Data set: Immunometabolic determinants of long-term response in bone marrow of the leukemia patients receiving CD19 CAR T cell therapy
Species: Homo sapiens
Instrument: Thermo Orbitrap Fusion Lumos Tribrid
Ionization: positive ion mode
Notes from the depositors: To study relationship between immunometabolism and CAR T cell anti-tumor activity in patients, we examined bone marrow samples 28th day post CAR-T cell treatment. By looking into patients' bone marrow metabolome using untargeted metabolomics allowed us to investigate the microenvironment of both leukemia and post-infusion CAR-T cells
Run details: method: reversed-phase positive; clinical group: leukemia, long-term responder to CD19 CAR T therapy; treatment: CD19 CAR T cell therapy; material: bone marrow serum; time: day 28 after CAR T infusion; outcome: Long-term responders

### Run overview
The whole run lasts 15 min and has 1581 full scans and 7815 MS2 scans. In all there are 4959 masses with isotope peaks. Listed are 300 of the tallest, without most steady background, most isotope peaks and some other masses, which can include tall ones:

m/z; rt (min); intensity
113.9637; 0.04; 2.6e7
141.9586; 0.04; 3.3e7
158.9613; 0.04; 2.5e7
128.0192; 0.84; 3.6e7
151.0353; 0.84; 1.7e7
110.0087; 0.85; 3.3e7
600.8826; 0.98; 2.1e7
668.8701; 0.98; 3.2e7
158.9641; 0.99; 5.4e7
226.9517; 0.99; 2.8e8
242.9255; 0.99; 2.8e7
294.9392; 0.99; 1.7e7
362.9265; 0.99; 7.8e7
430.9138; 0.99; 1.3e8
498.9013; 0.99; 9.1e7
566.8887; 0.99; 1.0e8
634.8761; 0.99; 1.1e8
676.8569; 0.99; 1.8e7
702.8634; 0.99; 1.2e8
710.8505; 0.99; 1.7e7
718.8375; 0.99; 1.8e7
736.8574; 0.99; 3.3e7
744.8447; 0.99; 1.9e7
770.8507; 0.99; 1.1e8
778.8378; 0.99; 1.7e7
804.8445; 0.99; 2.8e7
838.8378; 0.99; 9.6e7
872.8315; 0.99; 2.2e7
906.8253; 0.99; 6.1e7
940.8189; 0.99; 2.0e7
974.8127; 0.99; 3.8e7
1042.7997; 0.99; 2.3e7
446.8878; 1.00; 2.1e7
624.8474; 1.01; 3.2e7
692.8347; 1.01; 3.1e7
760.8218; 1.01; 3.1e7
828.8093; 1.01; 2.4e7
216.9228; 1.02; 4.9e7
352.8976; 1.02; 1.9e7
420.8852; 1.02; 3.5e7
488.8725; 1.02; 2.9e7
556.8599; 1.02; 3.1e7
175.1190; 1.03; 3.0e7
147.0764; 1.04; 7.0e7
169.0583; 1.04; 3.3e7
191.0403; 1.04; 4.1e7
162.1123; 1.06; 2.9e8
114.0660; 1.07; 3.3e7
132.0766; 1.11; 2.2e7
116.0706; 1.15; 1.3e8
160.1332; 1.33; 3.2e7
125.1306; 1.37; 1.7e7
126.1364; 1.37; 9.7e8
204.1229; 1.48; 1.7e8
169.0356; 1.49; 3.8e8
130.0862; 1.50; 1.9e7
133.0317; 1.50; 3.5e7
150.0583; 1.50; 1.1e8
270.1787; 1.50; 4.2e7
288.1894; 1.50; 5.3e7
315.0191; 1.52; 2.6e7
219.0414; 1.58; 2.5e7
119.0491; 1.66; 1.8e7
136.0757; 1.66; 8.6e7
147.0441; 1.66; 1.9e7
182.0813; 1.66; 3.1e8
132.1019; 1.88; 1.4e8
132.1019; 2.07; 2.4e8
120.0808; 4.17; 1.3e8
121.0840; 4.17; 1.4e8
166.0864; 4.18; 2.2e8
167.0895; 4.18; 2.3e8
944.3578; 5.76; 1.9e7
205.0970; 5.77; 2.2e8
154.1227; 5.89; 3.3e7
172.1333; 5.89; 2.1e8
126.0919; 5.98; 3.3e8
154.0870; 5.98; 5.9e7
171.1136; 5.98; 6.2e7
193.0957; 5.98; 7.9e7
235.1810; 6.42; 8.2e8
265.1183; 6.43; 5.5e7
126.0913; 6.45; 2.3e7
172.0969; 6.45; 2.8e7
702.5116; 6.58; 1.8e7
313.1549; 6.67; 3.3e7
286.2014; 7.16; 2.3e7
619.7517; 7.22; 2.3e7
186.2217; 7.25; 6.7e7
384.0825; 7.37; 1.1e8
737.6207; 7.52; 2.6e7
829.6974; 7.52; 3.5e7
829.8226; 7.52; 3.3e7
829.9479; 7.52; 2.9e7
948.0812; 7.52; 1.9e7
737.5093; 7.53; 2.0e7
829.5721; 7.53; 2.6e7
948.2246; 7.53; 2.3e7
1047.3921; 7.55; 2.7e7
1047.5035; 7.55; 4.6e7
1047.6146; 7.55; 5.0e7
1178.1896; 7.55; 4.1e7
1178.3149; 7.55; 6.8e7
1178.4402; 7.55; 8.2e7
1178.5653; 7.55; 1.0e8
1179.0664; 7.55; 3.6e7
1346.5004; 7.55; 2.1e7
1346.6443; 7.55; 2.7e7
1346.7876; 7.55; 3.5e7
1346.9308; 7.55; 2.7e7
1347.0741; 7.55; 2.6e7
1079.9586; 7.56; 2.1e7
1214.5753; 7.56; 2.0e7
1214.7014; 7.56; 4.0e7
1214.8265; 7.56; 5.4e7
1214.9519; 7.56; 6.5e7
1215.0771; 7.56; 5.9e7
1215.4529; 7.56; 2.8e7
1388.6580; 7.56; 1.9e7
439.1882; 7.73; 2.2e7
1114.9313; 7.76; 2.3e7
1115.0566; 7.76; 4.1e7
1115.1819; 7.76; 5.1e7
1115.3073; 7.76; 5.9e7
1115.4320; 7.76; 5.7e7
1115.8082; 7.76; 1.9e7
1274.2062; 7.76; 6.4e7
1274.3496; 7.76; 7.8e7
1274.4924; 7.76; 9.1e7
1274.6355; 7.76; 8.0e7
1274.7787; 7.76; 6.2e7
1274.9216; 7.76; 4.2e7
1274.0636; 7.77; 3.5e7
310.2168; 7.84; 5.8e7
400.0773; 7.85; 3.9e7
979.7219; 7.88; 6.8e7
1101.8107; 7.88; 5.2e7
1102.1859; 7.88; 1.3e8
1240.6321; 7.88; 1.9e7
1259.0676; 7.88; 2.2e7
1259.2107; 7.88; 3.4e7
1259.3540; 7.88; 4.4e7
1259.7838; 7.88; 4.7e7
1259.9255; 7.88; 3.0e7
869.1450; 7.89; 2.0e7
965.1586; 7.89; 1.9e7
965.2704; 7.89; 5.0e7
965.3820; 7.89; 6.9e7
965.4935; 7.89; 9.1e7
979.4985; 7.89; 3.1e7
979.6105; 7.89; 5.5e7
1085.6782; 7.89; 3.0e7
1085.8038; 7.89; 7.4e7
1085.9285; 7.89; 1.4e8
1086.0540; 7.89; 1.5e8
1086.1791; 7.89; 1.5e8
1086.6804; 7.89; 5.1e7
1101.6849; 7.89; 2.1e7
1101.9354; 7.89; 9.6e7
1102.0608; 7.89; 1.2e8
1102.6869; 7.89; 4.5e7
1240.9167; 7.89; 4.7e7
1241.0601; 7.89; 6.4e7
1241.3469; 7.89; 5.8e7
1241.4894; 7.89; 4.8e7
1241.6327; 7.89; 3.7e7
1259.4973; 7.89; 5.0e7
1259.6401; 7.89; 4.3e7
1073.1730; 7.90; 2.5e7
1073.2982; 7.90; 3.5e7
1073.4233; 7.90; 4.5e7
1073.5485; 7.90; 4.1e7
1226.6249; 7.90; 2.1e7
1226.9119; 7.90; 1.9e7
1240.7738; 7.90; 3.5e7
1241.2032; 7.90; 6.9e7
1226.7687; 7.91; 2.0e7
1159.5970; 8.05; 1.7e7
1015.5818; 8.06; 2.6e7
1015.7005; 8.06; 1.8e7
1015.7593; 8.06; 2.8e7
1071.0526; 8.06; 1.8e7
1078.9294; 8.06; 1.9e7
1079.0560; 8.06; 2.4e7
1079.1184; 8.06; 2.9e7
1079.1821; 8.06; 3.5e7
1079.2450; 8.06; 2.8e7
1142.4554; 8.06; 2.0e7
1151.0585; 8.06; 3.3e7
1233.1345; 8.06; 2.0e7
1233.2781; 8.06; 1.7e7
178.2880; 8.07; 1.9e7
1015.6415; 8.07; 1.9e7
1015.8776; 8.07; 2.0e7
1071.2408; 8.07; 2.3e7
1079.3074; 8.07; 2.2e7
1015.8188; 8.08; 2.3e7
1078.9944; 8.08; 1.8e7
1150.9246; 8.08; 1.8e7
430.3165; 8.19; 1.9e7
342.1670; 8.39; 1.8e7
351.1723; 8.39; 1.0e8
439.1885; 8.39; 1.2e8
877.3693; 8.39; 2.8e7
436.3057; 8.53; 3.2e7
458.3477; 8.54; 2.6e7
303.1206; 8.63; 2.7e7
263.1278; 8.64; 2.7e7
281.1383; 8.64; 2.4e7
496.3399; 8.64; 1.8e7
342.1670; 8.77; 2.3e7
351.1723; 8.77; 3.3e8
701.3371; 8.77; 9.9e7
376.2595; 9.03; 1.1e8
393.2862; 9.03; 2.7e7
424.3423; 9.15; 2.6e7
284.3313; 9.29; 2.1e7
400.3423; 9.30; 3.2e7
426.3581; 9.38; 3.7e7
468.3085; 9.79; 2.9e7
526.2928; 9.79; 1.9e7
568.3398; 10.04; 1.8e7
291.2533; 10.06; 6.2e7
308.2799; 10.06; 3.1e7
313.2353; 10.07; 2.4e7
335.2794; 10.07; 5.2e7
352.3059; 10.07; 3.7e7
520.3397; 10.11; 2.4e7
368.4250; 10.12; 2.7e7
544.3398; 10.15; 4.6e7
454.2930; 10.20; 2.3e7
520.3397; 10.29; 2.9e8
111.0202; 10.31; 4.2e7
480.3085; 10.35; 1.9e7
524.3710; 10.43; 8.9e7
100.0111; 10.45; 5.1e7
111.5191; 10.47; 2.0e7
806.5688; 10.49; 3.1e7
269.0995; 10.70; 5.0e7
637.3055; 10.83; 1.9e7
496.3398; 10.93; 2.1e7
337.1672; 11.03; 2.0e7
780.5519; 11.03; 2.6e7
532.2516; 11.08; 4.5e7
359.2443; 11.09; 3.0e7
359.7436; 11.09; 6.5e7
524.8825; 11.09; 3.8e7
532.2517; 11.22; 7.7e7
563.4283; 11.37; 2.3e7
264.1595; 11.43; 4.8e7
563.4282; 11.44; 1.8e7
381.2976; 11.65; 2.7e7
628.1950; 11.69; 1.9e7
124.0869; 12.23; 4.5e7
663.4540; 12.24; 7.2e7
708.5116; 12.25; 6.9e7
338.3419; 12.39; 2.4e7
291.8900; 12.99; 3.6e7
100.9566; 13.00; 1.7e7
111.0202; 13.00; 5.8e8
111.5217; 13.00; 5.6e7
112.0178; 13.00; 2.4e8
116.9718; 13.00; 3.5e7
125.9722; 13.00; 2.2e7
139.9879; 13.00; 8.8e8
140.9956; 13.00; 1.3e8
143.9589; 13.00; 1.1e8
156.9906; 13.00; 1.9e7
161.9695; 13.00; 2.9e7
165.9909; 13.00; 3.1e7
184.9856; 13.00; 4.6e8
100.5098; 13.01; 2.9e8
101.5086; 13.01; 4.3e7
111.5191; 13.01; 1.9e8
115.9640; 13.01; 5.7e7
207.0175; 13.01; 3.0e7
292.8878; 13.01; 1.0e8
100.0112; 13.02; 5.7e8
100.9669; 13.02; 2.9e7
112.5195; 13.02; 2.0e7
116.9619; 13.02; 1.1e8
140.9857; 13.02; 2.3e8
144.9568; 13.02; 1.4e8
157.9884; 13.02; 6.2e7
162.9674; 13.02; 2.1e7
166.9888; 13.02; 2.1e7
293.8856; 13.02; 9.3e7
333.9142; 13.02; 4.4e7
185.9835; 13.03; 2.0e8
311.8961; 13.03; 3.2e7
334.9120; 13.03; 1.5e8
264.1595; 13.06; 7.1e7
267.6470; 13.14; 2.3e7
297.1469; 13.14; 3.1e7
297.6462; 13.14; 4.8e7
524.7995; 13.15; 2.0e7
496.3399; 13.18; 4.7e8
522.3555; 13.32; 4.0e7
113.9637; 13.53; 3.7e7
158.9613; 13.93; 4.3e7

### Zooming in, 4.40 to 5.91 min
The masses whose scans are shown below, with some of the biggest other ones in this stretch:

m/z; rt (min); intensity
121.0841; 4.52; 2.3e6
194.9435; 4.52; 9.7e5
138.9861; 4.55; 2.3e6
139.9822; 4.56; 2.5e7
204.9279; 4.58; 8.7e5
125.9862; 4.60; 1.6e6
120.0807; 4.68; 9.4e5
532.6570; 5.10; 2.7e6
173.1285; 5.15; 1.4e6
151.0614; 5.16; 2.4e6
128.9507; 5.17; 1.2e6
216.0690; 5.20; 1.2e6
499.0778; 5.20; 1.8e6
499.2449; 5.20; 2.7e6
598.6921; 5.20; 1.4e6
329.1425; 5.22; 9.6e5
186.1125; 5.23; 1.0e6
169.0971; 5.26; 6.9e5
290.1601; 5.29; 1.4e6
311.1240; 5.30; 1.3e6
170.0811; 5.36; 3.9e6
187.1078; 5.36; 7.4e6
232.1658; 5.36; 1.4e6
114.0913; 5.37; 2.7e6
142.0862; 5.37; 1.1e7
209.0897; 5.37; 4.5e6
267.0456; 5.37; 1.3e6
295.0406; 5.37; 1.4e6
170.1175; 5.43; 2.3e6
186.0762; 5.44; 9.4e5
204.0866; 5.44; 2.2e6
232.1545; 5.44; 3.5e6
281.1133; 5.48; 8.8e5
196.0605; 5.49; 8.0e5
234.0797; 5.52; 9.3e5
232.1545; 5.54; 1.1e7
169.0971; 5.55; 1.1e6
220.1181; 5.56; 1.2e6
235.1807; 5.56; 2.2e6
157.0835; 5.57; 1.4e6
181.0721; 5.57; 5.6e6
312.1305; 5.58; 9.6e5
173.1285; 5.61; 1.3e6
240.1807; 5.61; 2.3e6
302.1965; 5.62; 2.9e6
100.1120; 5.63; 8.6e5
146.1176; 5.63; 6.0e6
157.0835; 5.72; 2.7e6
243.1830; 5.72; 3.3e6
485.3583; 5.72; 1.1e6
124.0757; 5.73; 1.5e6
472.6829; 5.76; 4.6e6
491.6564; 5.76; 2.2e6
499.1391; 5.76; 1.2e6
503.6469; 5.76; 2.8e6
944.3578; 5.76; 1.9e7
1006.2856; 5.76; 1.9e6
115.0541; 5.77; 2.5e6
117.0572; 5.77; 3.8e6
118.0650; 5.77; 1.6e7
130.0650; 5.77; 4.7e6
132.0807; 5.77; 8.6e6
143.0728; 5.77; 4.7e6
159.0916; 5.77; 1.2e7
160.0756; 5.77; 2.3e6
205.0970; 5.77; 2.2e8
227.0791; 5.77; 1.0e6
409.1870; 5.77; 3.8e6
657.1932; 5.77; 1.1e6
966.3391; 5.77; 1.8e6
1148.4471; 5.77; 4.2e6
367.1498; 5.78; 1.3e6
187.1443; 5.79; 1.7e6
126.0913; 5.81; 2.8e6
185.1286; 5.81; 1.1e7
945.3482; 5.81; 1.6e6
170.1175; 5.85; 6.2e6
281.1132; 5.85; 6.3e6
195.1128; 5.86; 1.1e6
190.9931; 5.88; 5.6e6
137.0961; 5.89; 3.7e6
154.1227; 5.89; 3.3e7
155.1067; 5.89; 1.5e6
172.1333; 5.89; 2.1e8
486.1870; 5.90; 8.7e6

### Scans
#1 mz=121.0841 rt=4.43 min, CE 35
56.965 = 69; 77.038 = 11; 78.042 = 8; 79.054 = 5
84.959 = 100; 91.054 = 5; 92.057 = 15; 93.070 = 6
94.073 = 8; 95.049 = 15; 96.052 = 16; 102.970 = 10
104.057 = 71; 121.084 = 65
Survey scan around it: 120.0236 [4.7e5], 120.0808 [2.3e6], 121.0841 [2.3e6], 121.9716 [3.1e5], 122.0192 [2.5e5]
Composition C8H10N+; not identified further. The selected precursor is its M+1 isotope peak.

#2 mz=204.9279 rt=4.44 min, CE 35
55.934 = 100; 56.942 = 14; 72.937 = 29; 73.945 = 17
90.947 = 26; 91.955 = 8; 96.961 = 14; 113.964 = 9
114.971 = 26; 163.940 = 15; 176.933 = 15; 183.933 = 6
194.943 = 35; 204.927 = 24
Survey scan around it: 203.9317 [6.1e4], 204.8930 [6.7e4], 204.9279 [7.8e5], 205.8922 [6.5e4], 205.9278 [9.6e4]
Reads as inorganic or metal-containing ion. (p = 0.80)

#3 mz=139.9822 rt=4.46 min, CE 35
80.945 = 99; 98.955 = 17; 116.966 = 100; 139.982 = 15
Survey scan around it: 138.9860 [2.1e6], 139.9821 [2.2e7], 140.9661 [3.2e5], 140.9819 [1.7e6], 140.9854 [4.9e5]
Reads as inorganic or metal-containing ion. (p = 0.80)

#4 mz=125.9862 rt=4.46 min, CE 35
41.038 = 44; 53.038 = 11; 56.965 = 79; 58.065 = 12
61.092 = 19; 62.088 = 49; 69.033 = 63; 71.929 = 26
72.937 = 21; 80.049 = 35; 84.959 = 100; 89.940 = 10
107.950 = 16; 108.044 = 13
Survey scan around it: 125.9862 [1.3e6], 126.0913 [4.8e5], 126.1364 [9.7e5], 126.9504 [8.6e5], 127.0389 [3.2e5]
Reads as calcium adduct ion (CaC3H4NO2+). (p = 0.60) The spectrum may be mixed.

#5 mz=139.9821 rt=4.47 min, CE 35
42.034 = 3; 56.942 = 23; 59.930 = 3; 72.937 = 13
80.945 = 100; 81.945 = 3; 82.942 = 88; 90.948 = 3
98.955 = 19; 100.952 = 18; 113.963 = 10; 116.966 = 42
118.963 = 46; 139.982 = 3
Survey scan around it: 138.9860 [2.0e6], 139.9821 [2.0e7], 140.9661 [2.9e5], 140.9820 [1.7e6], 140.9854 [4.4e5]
Reads as inorganic or metal-containing ion. (p = 0.80)

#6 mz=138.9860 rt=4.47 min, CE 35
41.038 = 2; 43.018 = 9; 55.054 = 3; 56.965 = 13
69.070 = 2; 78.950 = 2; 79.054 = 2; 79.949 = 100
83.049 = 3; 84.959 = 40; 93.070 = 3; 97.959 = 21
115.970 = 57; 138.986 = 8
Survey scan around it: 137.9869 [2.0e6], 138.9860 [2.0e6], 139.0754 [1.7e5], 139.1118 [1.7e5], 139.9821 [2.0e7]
Reads as inorganic or metal-containing ion. (p = 0.80)

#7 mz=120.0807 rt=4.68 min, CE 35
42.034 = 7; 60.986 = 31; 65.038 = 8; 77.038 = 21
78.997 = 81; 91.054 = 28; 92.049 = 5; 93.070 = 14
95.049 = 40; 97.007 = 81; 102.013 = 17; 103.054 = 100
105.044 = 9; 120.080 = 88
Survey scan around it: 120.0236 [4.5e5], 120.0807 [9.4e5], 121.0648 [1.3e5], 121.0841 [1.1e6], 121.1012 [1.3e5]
Losses from the precursor: NH3 to 103.054, HCN to 93.070. Small ions: 103.054 C8H7+, 93.070 C7H9+, 91.054 C7H7+, 77.038 C6H5+, 65.038 C5H5+, 42.034 C2H4N+. No confident formula. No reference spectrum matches.

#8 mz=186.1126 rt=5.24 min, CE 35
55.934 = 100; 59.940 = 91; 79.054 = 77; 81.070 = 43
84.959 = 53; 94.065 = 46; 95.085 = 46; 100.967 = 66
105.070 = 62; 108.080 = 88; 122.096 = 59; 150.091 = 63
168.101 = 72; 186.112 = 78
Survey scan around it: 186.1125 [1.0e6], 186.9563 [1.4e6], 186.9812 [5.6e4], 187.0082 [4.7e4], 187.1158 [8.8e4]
Ion C9H16NO3+, likely [M+H]+ of C9H15NO3; structure open. (p = 0.82).
Peak formulas, by exact mass:
  79.054: C6H7+
  81.070: C6H9+
  94.065: C6H8N+ (loss of C3H8O3)
  95.085: C7H11+ (loss of C2H5NO3)
  105.070: C8H9+
  108.080: C7H10N+ (loss of C2H6O3)
  122.096: C8H12N+ (loss of CH2O2 + H2O)
  150.091: C9H12NO+ (loss of 2 H2O)
  168.101: C9H14NO2+ (loss of H2O)
  186.112: C9H16NO3+ precursor

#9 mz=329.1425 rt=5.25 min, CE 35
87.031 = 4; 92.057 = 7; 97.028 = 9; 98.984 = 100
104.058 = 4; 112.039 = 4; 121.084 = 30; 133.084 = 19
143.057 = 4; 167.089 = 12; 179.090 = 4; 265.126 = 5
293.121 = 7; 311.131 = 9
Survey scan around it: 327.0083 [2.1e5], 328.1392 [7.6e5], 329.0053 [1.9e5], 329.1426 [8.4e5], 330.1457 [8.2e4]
Losses from the precursor: C6H10O5 to 167.089. Small ions: 97.028 C5H5O2+. No confident formula. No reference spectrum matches.

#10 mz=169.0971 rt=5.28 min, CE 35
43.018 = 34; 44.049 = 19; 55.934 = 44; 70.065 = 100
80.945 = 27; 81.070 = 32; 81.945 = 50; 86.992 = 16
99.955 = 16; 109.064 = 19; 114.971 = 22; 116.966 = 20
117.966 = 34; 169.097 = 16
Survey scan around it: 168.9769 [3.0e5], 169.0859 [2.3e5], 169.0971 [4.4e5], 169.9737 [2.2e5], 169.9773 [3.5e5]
Tentative composition C8H13N2O2+. This scan alone may not settle the call. Some main peaks are unassigned, so the spectrum may be mixed. The spectrum may be mixed.

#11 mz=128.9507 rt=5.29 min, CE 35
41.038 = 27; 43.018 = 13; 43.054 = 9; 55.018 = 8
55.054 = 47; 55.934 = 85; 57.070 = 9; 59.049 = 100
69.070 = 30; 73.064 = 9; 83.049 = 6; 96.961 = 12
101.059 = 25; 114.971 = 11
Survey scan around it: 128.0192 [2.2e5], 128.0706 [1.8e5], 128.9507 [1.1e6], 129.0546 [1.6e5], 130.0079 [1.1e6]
Tentative composition C2H3Cl2O2+. This spectrum alone may not be enough to confirm it. Some main peaks are unassigned, so the spectrum may be mixed.

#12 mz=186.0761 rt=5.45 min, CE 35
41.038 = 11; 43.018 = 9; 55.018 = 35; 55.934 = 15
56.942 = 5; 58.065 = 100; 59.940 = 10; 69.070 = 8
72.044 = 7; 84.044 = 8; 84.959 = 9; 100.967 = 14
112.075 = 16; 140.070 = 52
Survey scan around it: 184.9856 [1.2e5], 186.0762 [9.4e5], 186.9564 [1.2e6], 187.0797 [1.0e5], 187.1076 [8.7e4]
Composition C8H12NO4+; not identified further. (p = 0.99).
Peak formulas, by exact mass:
  41.038: C3H5+
  43.018: C2H3O+
  55.018: C3H3O+
  58.065: C3H8N+
  69.070: C5H9+
  72.044: C3H6NO+
  84.044: C4H6NO+
  112.075: C6H10NO+ (loss of C2H2O3)
  140.070: C7H10NO2+ (loss of CH2O2)

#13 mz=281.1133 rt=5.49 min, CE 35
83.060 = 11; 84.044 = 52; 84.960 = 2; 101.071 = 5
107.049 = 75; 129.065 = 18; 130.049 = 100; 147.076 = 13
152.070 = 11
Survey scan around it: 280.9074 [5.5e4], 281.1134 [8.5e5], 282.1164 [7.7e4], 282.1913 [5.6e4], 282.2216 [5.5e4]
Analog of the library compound (NC(=O)CCC(NC(=O)CCc1ccccc1)C(=O)O); mass difference +1.9793, +O -CH2. That gives C13H16N2O5 ([M+H]+).
Peak formulas, by exact mass:
  83.060: C4H7N2+
  84.044: C4H6NO+
  101.071: C4H9N2O+
  107.049: C7H7O+
  129.065: C5H9N2O2+
  130.049: C5H8NO3+
  147.076: C5H11N2O3+
  152.070: C8H10NO2+

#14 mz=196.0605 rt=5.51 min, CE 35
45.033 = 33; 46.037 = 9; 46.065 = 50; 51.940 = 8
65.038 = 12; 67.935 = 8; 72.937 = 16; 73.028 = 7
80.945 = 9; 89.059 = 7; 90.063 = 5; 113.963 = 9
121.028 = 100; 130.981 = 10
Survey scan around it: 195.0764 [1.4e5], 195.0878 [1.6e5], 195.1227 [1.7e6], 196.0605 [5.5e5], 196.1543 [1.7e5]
Composition C9H10NO4+; not identified further. (p = 1.00).
Peak formulas, by exact mass:
  45.033: C2H5O+
  65.038: C5H5+
  73.028: C3H5O2+
  121.028: C7H5O2+ (loss of C2H5NO2)

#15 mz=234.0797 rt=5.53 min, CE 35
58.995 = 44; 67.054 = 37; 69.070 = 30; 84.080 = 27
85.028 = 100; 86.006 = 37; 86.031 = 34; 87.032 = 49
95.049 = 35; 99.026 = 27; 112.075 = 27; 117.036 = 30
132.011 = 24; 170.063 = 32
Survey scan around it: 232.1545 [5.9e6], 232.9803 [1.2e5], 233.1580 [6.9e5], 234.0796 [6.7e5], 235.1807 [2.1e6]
Tentative composition C9H16NO4S+. (p = 0.52).
Peak formulas, by exact mass:
  58.995: C2H3S+
  67.054: C5H7+
  69.070: C5H9+
  84.080: C5H10N+
  85.028: C4H5O2+
  86.006: C3H4NS+
  95.049: C6H7O+
  99.026: C5H7S+
  112.075: C6H10NO+
  117.036: C5H9OS+
  132.011: C4H6NO2S+
  170.063: C8H12NOS+ (loss of CH2O2 + H2O)

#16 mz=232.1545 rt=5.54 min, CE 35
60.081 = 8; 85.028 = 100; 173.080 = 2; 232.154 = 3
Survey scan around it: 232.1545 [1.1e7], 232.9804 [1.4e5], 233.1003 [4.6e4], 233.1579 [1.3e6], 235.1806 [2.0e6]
Composition C11H22NO4+; not identified further. (p = 1.00). Class: Fatty Acyls.
Peak formulas, by exact mass:
  60.081: C3H10N+
  85.028: C4H5O2+
  232.154: C11H22NO4+ precursor

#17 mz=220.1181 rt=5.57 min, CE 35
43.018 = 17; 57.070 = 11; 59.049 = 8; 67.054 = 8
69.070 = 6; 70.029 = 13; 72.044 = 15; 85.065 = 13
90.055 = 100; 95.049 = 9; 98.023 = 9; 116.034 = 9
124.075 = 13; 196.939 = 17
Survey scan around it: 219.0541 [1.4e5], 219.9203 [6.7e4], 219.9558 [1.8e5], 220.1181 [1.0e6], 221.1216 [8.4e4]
C9H17NO5, [M+H]+: pantothenic acid or an isomer (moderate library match). CC(C)(CO)C(O)C(=O)NCCC(=O)O.
Peak formulas, by exact mass:
  43.018: C2H3O+
  57.070: C4H9+
  59.049: C3H7O+
  67.054: C5H7+
  69.070: C5H9+
  70.029: C3H4NO+
  72.044: C3H6NO+
  85.065: C5H9O+
  90.055: C3H8NO2+
  95.049: C6H7O+
  98.023: C4H4NO2+
  116.034: C4H6NO3+
  124.075: C7H10NO+

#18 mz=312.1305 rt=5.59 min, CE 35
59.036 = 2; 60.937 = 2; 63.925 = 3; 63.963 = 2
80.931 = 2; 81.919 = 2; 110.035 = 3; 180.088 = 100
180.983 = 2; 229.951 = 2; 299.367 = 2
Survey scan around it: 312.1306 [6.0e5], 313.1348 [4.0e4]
Ion C12H18N5O5+, likely [M+H]+ of C12H17N5O5; structure open. (p = 0.86).
Peak formulas, by exact mass:
  180.088: C7H10N5O+

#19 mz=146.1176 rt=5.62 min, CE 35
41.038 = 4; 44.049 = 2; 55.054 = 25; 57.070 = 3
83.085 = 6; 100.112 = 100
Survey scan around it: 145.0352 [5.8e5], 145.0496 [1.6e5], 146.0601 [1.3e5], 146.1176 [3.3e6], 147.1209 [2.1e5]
Composition C7H16NO2+; not identified further. (p = 1.00).
Peak formulas, by exact mass:
  55.054: C4H7+ (loss of C3H9NO2)
  83.085: C6H11+ (loss of CH5NO2)
  100.112: C6H14N+ (loss of CH2O2)

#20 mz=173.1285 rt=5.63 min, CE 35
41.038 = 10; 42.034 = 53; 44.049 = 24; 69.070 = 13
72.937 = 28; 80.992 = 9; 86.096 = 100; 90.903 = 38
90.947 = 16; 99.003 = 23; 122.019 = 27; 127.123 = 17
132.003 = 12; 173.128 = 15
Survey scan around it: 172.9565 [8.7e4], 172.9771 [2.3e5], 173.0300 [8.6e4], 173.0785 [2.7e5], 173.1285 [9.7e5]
Ion C8H17N2O2+, likely [M+H]+ of C8H16N2O2; structure open. (p = 0.99). Class: Carboxylic acids and derivatives.
Peak formulas, by exact mass:
  41.038: C3H5+
  42.034: C2H4N+
  44.049: C2H6N+
  69.070: C5H9+
  86.096: C5H12N+ (loss of C3H5NO2)
  127.123: C7H15N2+ (loss of CH2O2)
  173.128: C8H17N2O2+ precursor

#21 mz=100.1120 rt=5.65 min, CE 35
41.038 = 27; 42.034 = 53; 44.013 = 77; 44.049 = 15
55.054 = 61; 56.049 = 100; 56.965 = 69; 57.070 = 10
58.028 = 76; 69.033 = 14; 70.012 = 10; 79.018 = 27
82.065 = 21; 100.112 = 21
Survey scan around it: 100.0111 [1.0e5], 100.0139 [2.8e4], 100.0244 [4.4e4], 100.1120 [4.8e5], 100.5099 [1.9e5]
Appears at about the same time as scan 19, whose fragments include this mass, so it may be a piece formed before the scan. Without that clue: Composition C6H14N+; not identified further. Possibly formed in the source.

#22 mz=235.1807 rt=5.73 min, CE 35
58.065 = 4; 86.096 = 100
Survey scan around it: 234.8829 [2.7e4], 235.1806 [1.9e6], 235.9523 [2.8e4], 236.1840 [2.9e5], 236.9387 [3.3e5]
Ion C14H23N2O+, likely [M+H]+ of C14H22N2O; structure open. (p = 0.99).
Peak formulas, by exact mass:
  58.065: C3H8N+
  86.096: C5H12N+

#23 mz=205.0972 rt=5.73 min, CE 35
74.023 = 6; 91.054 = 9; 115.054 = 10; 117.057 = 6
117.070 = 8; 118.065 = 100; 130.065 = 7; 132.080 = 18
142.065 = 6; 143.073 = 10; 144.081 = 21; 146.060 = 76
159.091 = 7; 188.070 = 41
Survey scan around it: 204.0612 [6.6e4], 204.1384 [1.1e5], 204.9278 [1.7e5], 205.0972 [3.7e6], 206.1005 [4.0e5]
[M+H]+, C11H12N2O2, NC(Cc1c[nH]c2ccccc12)C(=O)O, Tryptophan [level 2].
Peak formulas, by exact mass:
  74.023: C2H4NO2+
  91.054: C7H7+
  115.054: C9H7+ (loss of C2H6N2O2)
  117.070: C9H9+ (loss of C2H4N2O2)
  118.065: C8H8N+ from *c1c[nH]c2ccccc12
  130.065: C9H8N+ indolylmethyl (quinolinium)
  132.080: C9H10N+ from *Cc1c[nH]c2ccccc12
  142.065: C10H8N+ (loss of CH5NO2)
  143.073: C10H9N+•
  144.081: C10H10N+ (loss of CH3NO2)
  146.060: C9H8NO+ (loss of C2H5NO)
  159.091: C10H11N2+ tryptophan immonium
  188.070: C11H10NO2+ (loss of NH3)

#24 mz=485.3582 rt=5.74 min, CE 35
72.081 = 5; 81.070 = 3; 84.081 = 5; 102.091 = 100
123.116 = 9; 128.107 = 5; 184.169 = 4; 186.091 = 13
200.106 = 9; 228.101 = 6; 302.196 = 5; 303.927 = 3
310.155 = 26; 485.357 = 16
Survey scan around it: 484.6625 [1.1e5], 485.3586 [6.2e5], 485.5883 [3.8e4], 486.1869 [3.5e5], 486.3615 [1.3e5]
Ion C26H49N2O6+, likely [M+H]+ of C26H48N2O6; structure open. (p = 0.80).
Peak formulas, by exact mass:
  72.081: C4H10N+
  84.081: C5H10N+
  102.091: C5H12NO+
  123.116: C9H15+
  128.107: C7H14NO+
  184.169: C11H22NO+
  186.091: C12H12NO+
  200.106: C13H14NO+
  228.101: C14H14NO2+
  302.196: C15H28NO5+
  485.357: C26H49N2O6+ precursor
Candidates for C26H48N2O6 [M+H]+, with the chance of each:
  CC1(C)CC(OC(=O)CCC(=O)OC2CC(C)(C)N(CCO)C(C)(C)C2)CC(C)(C)N1CCO (0.46)
  CCON1C(C)(C)CC(OC(=O)CCC(=O)OC2CC(C)(C)N(OCC)C(C)(C)C2)CC1(C)C (0.07)
  CC1(C)CC(C(CC(=O)O)(C(=O)O)C2CC(C)(C)N(CCO)C(C)(C)C2)CC(C)(C)N1CCO (0.04)
  CC(O)N1C(C)(C)CC(OC(=O)CCC(=O)OC2CC(C)(C)N(C(C)O)C(C)(C)C2)CC1(C)C (0.03)
  none of these (0.40)

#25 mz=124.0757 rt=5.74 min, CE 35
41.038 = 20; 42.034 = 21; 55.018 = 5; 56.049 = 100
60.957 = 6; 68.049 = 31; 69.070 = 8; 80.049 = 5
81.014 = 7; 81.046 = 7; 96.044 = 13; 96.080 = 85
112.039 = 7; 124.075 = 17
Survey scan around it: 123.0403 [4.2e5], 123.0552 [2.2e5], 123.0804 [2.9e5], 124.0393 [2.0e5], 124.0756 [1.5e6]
Composition C7H10NO+; not identified further. (p = 0.96).
Peak formulas, by exact mass:
  41.038: C3H5+ (loss of C4H5NO)
  42.034: C2H4N+ (loss of C5H6O)
  55.018: C3H3O+ (loss of C4H7N)
  56.049: C3H6N+ (loss of C4H4O)
  68.049: C4H6N+ (loss of C3H4O)
  69.070: C5H9+ (loss of C2HNO)
  80.049: C5H6N+ (loss of C2H4O)
  96.044: C5H6NO+ (loss of C2H4)
  96.080: C6H10N+ (loss of CO)
  124.075: C7H10NO+ precursor

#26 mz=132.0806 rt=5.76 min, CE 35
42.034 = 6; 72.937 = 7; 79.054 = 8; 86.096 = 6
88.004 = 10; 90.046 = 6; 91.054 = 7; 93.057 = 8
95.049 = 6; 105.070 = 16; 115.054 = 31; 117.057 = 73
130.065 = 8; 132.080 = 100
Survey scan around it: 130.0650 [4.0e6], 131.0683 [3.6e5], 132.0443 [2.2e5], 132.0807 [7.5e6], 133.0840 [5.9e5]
Elutes with scan 23, which has this ion among its fragments, so it may be a piece broken off in the ion source. Going by this scan only: Composition C9H10N+; not identified further. (p = 1.00).
Peak formulas, by exact mass:
  42.034: C2H4N+ (loss of C7H6)
  79.054: C6H7+ (loss of C3H3N)
  91.054: C7H7+ (loss of C2H3N)
  93.057: C6H7N+•
  105.070: C8H9+ (loss of HCN)
  115.054: C9H7+ (loss of NH3)
  117.057: C8H7N+•
  132.080: C9H10N+ precursor

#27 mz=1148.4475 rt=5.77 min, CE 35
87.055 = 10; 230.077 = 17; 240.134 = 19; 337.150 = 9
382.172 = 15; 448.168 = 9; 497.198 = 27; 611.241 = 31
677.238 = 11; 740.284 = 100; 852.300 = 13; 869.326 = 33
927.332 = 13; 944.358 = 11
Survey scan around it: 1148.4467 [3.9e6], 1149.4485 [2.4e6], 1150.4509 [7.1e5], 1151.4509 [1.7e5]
Small ions: 87.055 C3H7N2O+. No confident formula. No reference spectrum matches.

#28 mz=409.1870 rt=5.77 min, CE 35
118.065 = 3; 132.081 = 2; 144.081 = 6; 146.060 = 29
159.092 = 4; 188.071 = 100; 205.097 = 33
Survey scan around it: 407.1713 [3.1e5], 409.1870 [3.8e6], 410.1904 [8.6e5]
Appears at about the same time as scan 23, and the two masses fit one molecule, C11H12N2O2, as [M+H]+ there and [2M+H]+ here. That would make the ion C22H25N4O4+.
Peak formulas, by exact mass:
  144.081: C10H10N+
  146.060: C9H8NO+
  188.071: C11H10NO2+
  205.097: C11H13N2O2+

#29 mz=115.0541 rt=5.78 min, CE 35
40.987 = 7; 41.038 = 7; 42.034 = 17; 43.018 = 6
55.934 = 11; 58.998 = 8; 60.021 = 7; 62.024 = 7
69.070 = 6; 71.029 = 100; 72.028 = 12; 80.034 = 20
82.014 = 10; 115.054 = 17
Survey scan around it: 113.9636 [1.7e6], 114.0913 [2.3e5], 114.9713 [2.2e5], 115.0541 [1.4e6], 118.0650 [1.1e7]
Comes out with scan 23, whose fragments include this mass, so it may be a piece formed before the scan. Without that clue: Tentative composition C9H7+. Another ion of the same compound would help confirm this. Some main peaks are unassigned, so the spectrum may be mixed.

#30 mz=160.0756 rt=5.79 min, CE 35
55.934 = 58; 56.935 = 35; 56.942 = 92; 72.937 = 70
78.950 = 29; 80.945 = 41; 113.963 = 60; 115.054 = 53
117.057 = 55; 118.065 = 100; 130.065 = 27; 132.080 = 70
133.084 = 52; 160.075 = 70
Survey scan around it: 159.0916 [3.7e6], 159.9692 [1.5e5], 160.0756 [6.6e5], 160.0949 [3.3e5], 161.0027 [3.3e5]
Tentatively Indole-3-acetaldehyde, O=CCc1c[nH]c2ccccc12 (C10H9NO, [M+H]+). Some main peaks are unassigned, so the spectrum may be mixed. The spectrum may be mixed.

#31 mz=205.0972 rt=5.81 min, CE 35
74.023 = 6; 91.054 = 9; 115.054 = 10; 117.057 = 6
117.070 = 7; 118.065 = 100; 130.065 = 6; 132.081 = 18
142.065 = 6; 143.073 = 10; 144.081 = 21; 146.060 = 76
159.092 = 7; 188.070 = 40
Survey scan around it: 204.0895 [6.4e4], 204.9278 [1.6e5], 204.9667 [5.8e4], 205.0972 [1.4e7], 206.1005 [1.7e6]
Putatively Tryptophan (C11H12N2O2, [M+H]+): O=C(O)C(N)Cc1c[nH]c2ccccc12.
Peak formulas, by exact mass:
  74.023: C2H4NO2+
  91.054: C7H7+
  115.054: C9H7+ (loss of C2H6N2O2)
  117.070: C9H9+ (loss of C2H4N2O2)
  118.065: C8H8N+ from *c1c[nH]c2ccccc12
  130.065: C9H8N+ indolylmethyl (quinolinium)
  132.081: C9H10N+ from *Cc1c[nH]c2ccccc12
  142.065: C10H8N+ (loss of CH5NO2)
  144.081: C10H10N+ (loss of CH3NO2)
  146.060: C9H8NO+ (loss of C2H5NO)
  159.092: C10H11N2+ tryptophan immonium
  188.070: C11H10NO2+ (loss of NH3)

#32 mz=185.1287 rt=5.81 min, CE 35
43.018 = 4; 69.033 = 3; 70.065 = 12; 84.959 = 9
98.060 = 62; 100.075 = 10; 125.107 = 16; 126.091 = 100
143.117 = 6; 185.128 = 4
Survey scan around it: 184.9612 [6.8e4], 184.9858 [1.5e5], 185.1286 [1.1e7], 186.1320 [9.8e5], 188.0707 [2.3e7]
Tentatively N-[3-(2-oxopyrrolidin-1-yl)propyl]acetamide, CC(=O)NCCCN1CCCC1=O or a related isomer (C9H16N2O2, [M+H]+). (p = 0.52).
Peak formulas, by exact mass:
  43.018: C2H3O+
  70.065: C4H8N+
  98.060: C5H8NO+ (loss of C4H9NO)
  100.075: C5H10NO+ (loss of C4H7NO)
  125.107: C7H13N2+ (loss of C2H4O2)
  126.091: C7H12NO+ (loss of C2H5NO)
  143.117: C7H15N2O+ (loss of C2H2O)
  185.128: C9H17N2O2+ precursor
Candidates for C9H16N2O2 [M+H]+, with the chance of each:
  N-[3-(2-oxopyrrolidin-1-yl)propyl]acetamide, CC(=O)NCCCN1CCCC1=O (0.46)
  none of these (0.54)

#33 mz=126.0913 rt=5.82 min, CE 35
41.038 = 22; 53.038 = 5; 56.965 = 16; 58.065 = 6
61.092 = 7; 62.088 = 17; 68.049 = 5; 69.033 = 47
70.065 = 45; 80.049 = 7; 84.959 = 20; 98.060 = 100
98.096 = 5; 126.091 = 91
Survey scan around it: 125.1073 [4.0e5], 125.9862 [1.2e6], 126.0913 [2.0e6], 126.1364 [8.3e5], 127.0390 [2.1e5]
Comes out with scan 32, which has this ion among its fragments, so it may be a piece formed before the scan. Without that clue: Composition C7H12NO+; not identified further. Possibly formed in the source. (p = 0.98).
Peak formulas, by exact mass:
  41.038: C3H5+ (loss of C4H7NO)
  53.038: C4H5+ (loss of C3H7NO)
  58.065: C3H8N+ (loss of C4H4O)
  68.049: C4H6N+ (loss of C3H6O)
  69.033: C4H5O+ (loss of C3H7N)
  70.065: C4H8N+ (loss of C3H4O)
  80.049: C5H6N+ (loss of C2H6O)
  98.060: C5H8NO+ (loss of C2H4)
  98.096: C6H12N+ (loss of CO)
  126.091: C7H12NO+ precursor

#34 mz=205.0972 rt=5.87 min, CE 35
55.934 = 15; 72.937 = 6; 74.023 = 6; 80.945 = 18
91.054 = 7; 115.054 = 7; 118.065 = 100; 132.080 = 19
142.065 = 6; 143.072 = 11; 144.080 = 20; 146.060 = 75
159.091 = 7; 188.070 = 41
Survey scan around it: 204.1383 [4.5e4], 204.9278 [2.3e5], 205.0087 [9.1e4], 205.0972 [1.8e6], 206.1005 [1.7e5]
Level 2: Tryptophan | C11H12N2O2 | [M+H]+ | [nH]1cc(CC(N)C(=O)O)c2ccccc12.
Peak formulas, by exact mass:
  74.023: C2H4NO2+
  91.054: C7H7+
  115.054: C9H7+ (loss of C2H6N2O2)
  118.065: C8H8N+ from *c1c[nH]c2ccccc12
  132.080: C9H10N+ from *Cc1c[nH]c2ccccc12
  142.065: C10H8N+ (loss of CH5NO2)
  143.072: C10H9N+•
  144.080: C10H10N+ (loss of CH3NO2)
  146.060: C9H8NO+ (loss of C2H5NO)
  159.091: C10H11N2+ tryptophan immonium
  188.070: C11H10NO2+ (loss of NH3)

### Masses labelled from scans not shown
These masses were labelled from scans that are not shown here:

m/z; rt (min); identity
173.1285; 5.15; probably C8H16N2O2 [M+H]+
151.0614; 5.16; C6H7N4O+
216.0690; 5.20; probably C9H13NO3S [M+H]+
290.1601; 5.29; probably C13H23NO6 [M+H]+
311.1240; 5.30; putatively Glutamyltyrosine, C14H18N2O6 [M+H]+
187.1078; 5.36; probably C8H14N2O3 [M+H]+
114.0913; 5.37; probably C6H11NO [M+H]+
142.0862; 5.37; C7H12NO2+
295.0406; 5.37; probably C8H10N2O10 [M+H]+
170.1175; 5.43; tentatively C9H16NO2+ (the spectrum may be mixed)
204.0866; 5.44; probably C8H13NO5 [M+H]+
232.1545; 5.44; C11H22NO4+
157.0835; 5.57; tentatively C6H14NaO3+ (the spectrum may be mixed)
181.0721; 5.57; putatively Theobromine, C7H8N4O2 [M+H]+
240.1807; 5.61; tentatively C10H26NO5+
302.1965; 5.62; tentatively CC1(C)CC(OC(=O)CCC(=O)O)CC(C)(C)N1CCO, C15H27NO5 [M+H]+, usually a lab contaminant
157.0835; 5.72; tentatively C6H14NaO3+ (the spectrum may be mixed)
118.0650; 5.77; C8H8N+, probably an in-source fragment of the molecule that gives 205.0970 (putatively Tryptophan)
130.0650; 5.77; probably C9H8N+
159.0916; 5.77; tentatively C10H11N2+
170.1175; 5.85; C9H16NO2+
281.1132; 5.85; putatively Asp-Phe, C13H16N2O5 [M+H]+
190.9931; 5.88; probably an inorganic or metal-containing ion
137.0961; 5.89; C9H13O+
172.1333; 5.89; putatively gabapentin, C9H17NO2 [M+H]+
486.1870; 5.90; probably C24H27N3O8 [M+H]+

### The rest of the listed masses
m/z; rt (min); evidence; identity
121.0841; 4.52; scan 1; perhaps an isotope peak of C8H10N+
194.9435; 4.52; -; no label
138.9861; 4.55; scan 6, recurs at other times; probably an inorganic or metal-containing ion (perhaps background, or a peak's tail)
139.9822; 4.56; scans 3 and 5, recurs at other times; probably an inorganic or metal-containing ion (perhaps background, or a peak's tail)
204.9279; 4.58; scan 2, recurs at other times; probably an inorganic or metal-containing ion (perhaps background, or a peak's tail)
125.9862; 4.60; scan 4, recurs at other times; probably a calcium adduct ion (perhaps background, or a peak's tail)
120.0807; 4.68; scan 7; no label
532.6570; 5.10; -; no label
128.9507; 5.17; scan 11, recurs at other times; tentatively C2H3Cl2O2+ (the spectrum may be mixed) (perhaps background, or a peak's tail)
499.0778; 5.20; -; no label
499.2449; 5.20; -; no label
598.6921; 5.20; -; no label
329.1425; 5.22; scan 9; no label
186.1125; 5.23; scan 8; probably C9H15NO3 [M+H]+
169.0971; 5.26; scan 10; tentatively C8H13N2O2+ (the spectrum may be mixed)
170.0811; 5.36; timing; probably [M+H-NH3]+ of the molecule that gives 187.1078 (C8H14N2O3)
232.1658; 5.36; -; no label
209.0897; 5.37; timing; probably [M+Na]+ of the molecule that gives 187.1078 (C8H14N2O3)
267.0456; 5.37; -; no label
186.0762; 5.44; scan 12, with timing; probably [M+H-H2O]+ of the molecule that gives 204.0866 (C8H13NO5)
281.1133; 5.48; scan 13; probably C13H16N2O5 [M+H]+
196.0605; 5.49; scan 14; C9H10NO4+
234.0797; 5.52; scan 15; tentatively C9H16NO4S+
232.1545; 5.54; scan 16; C11H22NO4+
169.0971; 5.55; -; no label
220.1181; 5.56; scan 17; tentatively pantothenic acid or an isomer, C9H17NO5 [M+H]+
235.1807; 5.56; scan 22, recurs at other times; probably C14H22N2O [M+H]+ (perhaps background, or a peak's tail)
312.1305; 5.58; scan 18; probably C12H17N5O5 [M+H]+
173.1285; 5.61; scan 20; probably C8H16N2O2 [M+H]+
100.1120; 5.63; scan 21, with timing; C6H14N+, probably an in-source fragment of the molecule that gives 146.1176 (C7H16NO2+)
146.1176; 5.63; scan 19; C7H16NO2+
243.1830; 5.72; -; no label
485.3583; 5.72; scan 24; probably C26H48N2O6 [M+H]+
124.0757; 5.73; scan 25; C7H10NO+
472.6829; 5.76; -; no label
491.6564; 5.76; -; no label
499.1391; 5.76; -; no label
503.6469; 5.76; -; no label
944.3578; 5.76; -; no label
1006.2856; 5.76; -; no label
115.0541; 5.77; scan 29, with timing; C9H7+, probably an in-source fragment of the molecule that gives 205.0970 (putatively Tryptophan)
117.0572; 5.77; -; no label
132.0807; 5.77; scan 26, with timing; C9H10N+, probably an in-source fragment of the molecule that gives 205.0970 (putatively Tryptophan)
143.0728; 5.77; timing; probably an in-source fragment of the molecule that gives 205.0970 (putatively Tryptophan)
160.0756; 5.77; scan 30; tentatively Indole-3-acetaldehyde, C10H9NO [M+H]+ (the spectrum may be mixed)
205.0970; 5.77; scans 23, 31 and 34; putatively Tryptophan, C11H12N2O2 [M+H]+
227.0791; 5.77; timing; probably [M+Na]+ of the molecule that gives 205.0970 (putatively Tryptophan)
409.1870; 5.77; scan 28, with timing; probably [2M+H]+ of the molecule that gives 205.0970 (putatively Tryptophan)
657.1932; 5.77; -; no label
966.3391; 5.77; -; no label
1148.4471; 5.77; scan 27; no label
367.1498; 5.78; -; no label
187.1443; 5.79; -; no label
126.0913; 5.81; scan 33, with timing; C7H12NO+, probably an in-source fragment of the molecule that gives 185.1286 (tentatively N-[3-(2-oxopyrrolidin-1-yl)propyl]acetamide or an isomer)
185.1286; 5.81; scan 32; tentatively N-[3-(2-oxopyrrolidin-1-yl)propyl]acetamide or an isomer, C9H16N2O2 [M+H]+
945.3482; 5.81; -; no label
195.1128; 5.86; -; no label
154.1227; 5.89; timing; probably [M+H-H2O]+ of the molecule that gives 172.1333 (putatively gabapentin)
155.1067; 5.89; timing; probably [M+H-NH3]+ of the molecule that gives 172.1333 (putatively gabapentin)

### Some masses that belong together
- At 5.36 min, 3 masses probably come from one molecule, C8H14N2O3: 187.1078 [M+H]+, 209.0897 [M+Na]+ and 170.0811 [M+H-NH3]+.
- At 5.44 min, 2 masses probably come from one molecule, C8H13NO5: 204.0866 [M+H]+ and 186.0762 [M+H-H2O]+.
- At 5.77 min, 7 masses probably come from one molecule, putatively Tryptophan (C11H12N2O2): 205.0970 [M+H]+, 227.0791 [M+Na]+, 409.1870 [2M+H]+, 115.0541 fragment, 118.0650 fragment, 132.0807 fragment and 143.0728 fragment.
- At 5.81 min, 2 masses probably come from one molecule, tentatively N-[3-(2-oxopyrrolidin-1-yl)propyl]acetamide or an isomer (C9H16N2O2): 185.1286 [M+H]+ and 126.0913 fragment.
- At 5.89 min, 3 masses probably come from one molecule, putatively gabapentin (C9H17NO2): 172.1333 [M+H]+, 154.1227 [M+H-H2O]+ and 155.1067 [M+H-NH3]+.